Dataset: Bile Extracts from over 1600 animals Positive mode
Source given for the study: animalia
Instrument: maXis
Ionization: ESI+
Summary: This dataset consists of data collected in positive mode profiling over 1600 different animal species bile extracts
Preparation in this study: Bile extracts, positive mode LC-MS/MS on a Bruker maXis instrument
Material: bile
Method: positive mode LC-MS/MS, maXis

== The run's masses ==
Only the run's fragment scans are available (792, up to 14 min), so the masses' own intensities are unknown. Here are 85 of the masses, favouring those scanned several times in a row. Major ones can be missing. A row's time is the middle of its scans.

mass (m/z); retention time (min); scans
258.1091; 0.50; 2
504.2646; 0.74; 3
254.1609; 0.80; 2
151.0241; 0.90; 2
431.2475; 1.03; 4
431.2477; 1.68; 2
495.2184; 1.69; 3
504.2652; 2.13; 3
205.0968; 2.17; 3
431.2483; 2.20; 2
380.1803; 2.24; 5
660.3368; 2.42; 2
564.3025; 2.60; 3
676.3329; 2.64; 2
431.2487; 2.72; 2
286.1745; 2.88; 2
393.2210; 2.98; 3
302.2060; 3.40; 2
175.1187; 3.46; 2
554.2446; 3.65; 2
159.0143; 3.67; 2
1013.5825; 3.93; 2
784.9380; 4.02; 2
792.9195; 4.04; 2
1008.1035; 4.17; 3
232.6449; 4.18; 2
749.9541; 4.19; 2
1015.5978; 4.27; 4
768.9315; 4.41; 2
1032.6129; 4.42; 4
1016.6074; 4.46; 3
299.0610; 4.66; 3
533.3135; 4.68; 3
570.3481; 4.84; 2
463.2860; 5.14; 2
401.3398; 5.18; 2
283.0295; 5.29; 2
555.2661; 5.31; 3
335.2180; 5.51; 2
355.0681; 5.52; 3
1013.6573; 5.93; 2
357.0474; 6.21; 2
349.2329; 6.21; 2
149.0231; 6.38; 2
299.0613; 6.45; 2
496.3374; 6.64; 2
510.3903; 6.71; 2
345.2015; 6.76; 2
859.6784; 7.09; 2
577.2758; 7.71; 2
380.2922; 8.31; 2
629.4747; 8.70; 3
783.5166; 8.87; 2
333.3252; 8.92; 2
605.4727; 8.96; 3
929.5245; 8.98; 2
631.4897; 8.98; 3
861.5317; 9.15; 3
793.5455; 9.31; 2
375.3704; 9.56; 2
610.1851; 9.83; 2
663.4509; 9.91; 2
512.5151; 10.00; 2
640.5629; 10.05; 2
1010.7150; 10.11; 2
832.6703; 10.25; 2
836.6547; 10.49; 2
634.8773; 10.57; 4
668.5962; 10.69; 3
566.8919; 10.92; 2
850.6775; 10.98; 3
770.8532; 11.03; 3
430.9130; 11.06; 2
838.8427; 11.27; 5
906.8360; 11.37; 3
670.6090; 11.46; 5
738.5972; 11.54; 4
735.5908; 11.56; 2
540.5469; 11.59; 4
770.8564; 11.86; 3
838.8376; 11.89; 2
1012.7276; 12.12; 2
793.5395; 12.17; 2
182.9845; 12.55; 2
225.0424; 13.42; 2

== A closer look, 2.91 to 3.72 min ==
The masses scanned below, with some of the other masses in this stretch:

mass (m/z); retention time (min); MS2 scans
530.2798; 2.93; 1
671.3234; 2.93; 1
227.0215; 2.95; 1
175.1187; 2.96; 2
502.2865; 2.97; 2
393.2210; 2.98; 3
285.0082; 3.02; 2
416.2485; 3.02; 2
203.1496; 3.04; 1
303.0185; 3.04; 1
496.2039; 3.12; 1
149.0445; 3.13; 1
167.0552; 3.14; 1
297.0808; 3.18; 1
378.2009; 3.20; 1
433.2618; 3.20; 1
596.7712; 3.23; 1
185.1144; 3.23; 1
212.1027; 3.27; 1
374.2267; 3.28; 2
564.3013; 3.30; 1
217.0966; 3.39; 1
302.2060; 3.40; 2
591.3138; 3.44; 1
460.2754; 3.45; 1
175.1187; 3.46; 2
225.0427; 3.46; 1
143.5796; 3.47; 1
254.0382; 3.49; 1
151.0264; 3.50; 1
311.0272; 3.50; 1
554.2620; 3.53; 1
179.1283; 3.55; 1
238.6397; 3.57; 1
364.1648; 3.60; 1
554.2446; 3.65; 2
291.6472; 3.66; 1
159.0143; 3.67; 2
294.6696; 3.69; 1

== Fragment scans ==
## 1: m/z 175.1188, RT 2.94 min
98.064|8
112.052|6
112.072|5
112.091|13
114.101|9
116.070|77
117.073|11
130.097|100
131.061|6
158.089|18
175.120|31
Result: Likely Arginine, NC(N)=NCCCC(N)C(=O)O or a close isomer (C6H14N4O2, [M+H]+). Confidence 0.72. Likely class: Carboxylic acids and derivatives.
Peak formulas, by exact mass:
175.120 C6H15N4O2+ (precursor)
130.097 C5H12N3O+ (loss of CH3NO)
116.070 C5H10NO2+ (loss of CH5N3)
114.101 C5H12N3+ (loss of CH3NO2)
Structure candidates for C6H14N4O2 [M+H]+, most likely first:
44% Arginine, NC(N)=NCCCC(N)C(=O)O
56% other

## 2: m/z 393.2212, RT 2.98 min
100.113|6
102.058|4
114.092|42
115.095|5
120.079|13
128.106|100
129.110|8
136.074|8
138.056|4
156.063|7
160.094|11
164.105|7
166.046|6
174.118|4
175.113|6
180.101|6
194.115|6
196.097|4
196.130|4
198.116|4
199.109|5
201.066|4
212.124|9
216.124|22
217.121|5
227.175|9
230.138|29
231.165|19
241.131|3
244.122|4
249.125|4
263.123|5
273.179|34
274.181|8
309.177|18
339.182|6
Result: Best ion formula, uncertain: C17H33N2O8+. Confidence 0.69. Likely class: Carboxylic acids and derivatives.
Peak formulas, by exact mass:
273.179 C13H25N2O4+
263.123 C10H19N2O6+
230.138 C11H20NO4+
227.175 C12H23N2O2+
217.121 C14H17O2+
216.124 C10H18NO4+
194.115 C11H16NO2+
180.101 C10H14NO2+
164.105 C10H14NO+
156.063 C7H10NO3+
128.106 C7H14NO+
120.079 C8H10N+
114.092 C6H12NO+
100.113 C6H14N+

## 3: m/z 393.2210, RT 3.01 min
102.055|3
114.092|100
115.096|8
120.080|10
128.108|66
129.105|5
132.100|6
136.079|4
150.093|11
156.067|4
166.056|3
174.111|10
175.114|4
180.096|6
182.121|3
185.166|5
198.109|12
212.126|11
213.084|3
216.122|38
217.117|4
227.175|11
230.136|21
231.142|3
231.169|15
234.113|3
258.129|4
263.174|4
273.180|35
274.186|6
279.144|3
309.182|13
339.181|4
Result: Best ion formula, uncertain: C17H33N2O8+. Confidence 0.69.
Peak formulas, by exact mass:
309.182 C16H25N2O4+
273.180 C13H25N2O4+
231.169 C11H23N2O3+
230.136 C11H20NO4+
227.175 C12H23N2O2+
217.117 C9H17N2O4+
216.122 C10H18NO4+
212.126 C11H18NO3+
185.166 C10H21N2O+
174.111 C8H16NO3+
156.067 C7H10NO3+
132.100 C6H14NO2+
128.108 C7H14NO+
120.080 C8H10N+
114.092 C6H12NO+

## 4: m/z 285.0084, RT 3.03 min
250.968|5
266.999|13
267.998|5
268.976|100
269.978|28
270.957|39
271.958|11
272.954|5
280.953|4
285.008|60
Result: Reads as inorganic or metal-containing ion. Confidence 0.80.

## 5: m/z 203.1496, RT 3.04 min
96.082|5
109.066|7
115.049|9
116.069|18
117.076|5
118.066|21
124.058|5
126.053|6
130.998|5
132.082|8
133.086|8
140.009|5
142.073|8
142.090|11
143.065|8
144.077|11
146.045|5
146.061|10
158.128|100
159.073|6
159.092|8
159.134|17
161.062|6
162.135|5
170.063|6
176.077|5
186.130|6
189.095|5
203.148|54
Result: Precursor loses CH3NO to 158.128, C3H9N to 144.077. Fragments with one fitting formula: 116.069 C5H10NO2+. No formula scored well. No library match.

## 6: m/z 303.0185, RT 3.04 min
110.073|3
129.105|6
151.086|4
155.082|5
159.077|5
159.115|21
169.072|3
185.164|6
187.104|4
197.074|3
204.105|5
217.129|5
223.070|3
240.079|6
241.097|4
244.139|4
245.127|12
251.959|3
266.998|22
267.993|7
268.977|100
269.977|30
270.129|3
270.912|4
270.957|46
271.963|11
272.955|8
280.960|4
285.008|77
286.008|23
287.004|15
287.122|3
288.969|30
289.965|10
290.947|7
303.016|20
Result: Precursor loses H2O to 285.008, 2 H2O to 266.998. No formula scored well. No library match.

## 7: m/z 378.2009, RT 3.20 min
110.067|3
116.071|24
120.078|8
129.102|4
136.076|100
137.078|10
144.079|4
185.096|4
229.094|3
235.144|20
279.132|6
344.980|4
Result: Likely Tyr-Val-Pro, CC(C)C(NC(=O)C(N)Cc1ccc(O)cc1)C(=O)N1CCCC1C(=O)O or a close isomer (C19H27N3O5, [M+H]+). Confidence 0.75.
Peak formulas, by exact mass:
279.132 C14H19N2O4+ (loss of C5H9NO)
235.144 C13H19N2O2+
144.079 C10H10N+
136.076 C8H10NO+
129.102 C6H13N2O+
116.071 C5H10NO2+

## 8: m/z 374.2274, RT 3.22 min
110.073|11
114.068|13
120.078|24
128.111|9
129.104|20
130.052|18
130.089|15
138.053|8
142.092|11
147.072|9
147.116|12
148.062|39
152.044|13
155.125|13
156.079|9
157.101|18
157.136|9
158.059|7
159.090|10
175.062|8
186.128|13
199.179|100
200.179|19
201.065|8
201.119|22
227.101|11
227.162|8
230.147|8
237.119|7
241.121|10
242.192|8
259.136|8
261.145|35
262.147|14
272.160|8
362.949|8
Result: Best ion formula, uncertain: C17H32N3O6+. Confidence 0.83.
Peak formulas, by exact mass:
272.160 C12H22N3O4+
261.145 C11H21N2O5+
241.121 C16H17O2+
227.101 C10H15N2O4+
201.065 C11H9N2O2+
199.179 C11H23N2O+
186.128 C13H16N+
159.090 C10H11N2+
158.059 C10H8NO+
157.101 C12H13+
156.079 C11H10N+
152.044 C6H6N3O2+
147.116 C11H15+
138.053 C7H8NO2+
Structure candidates for C17H31N3O6 [M+H]+, most likely first:
16% Leu-Leu-Glu, CC(C)CC(N)C(=O)NC(CC(C)C)C(=O)NC(CCC(=O)O)C(=O)O
9% Ile-Leu-Glu, CCC(C)C(N)C(=O)NC(CC(C)C)C(=O)NC(CCC(=O)O)C(=O)O
5% Ile-Ile-Glu, CCC(C)C(N)C(=O)NC(C(=O)NC(CCC(=O)O)C(=O)O)C(C)CC
70% other

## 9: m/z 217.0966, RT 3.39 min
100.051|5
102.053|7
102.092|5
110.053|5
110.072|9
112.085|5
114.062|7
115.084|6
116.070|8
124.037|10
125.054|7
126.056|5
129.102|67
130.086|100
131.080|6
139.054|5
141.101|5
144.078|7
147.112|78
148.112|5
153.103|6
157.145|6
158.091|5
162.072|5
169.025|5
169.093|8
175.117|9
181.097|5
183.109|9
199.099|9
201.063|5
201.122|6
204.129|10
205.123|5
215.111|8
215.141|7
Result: Best ion formula, uncertain: C12H13N2O2+. A better scan would help confirm this.

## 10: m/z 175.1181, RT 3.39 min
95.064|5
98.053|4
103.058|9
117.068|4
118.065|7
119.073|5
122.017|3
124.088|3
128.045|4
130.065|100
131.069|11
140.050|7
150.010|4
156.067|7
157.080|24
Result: The ion is C6H15N4O2+. A better scan would help confirm this. Much of the strong signal is not assigned to this ion.

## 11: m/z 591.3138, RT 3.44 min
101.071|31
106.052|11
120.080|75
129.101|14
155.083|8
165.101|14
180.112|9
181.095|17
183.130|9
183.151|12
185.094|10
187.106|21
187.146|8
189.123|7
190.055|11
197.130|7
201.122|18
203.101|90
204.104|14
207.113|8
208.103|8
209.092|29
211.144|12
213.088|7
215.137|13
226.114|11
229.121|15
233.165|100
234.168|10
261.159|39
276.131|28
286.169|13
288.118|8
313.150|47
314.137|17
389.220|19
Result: Fragments with one fitting formula: 101.071 C4H9N2O+. No formula scored well. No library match.

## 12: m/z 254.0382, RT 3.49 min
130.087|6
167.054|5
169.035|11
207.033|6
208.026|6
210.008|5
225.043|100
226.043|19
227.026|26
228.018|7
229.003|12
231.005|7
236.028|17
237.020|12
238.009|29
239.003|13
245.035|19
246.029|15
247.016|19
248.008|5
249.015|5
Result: Precursor loses H2O to 236.028, HCN to 227.026. No formula scored well. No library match.

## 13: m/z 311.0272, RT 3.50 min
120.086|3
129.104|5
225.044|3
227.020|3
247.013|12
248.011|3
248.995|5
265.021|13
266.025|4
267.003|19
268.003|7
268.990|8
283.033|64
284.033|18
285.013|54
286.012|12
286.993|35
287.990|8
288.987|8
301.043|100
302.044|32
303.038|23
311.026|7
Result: Precursor loses CO to 283.033, CH2O2 to 265.021, CH2O2 + H2O to 247.013. No formula scored well. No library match.

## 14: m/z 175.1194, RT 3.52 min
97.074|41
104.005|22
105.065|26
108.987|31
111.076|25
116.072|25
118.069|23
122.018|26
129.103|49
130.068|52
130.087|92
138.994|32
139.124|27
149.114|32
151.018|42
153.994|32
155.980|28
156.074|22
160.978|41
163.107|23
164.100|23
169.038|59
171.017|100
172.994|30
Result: Best ion formula, uncertain: C6H15N4O2+. A better scan would help confirm this. Much of the strong signal is not assigned to this ion.

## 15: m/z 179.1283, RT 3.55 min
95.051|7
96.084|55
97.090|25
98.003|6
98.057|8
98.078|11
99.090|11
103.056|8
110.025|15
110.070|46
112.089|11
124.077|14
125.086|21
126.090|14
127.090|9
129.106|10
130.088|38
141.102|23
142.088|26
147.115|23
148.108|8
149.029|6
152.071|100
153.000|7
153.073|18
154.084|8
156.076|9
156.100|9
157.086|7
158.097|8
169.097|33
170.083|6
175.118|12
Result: Fragments with one fitting formula: 99.090 C5H11N2+. No formula scored well. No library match.

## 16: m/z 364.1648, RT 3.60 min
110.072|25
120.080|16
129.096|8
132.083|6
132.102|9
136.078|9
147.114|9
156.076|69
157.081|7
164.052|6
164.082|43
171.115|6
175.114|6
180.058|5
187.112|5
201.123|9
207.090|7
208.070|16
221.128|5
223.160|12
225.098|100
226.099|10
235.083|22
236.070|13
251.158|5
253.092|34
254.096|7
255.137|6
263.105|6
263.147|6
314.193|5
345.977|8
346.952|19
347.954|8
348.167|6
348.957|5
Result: Best ion formula, uncertain: C21H22N3O3+. A better scan would help confirm this.

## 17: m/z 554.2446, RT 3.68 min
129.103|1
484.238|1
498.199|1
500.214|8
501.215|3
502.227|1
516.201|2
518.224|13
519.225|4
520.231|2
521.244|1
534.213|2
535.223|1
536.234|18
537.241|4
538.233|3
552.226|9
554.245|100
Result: Precursor loses H2O to 536.234, 2 H2O to 518.224, 3 H2O to 500.214. Tentative formulas, best first: C23H40NO14+, score 0.71. If right, neutral C23H39NO14, [M+H]+. Under C23H40NO14+: assigned product ions: 536.234 C23H38NO13+, 518.224 C23H36NO12+, 500.214 C23H34NO11+, 484.238 C20H38NO12+. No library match.

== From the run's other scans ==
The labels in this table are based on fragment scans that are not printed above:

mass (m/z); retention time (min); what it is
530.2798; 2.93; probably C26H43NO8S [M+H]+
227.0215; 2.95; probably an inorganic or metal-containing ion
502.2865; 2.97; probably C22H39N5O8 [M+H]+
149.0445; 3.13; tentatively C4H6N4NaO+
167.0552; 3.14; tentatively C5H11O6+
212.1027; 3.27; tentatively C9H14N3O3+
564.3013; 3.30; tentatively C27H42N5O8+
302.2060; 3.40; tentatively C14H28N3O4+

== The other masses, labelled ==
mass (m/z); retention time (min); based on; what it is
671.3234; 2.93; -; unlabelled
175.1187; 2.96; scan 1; likely Arginine or an isomer, C6H14N4O2 [M+H]+
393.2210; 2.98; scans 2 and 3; tentatively C17H33N2O8+
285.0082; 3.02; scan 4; probably an inorganic or metal-containing ion
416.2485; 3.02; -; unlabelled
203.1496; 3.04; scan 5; unlabelled
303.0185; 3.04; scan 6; unlabelled
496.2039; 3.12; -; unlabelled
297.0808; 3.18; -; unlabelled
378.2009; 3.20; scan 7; likely Tyr-Val-Pro or an isomer, C19H27N3O5 [M+H]+
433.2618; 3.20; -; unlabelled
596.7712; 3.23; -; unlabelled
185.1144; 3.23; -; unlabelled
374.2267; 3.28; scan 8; tentatively C17H32N3O6+
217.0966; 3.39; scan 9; tentatively C12H13N2O2+
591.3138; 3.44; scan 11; unlabelled
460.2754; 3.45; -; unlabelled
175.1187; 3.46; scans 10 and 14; probably C6H15N4O2+ (the spectrum may be mixed)
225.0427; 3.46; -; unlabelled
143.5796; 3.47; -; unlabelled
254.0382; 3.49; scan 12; unlabelled
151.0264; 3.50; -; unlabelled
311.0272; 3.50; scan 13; unlabelled
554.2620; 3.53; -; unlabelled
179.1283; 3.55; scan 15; unlabelled
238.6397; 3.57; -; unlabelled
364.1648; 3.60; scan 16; tentatively C21H22N3O3+
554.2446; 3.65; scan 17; unlabelled
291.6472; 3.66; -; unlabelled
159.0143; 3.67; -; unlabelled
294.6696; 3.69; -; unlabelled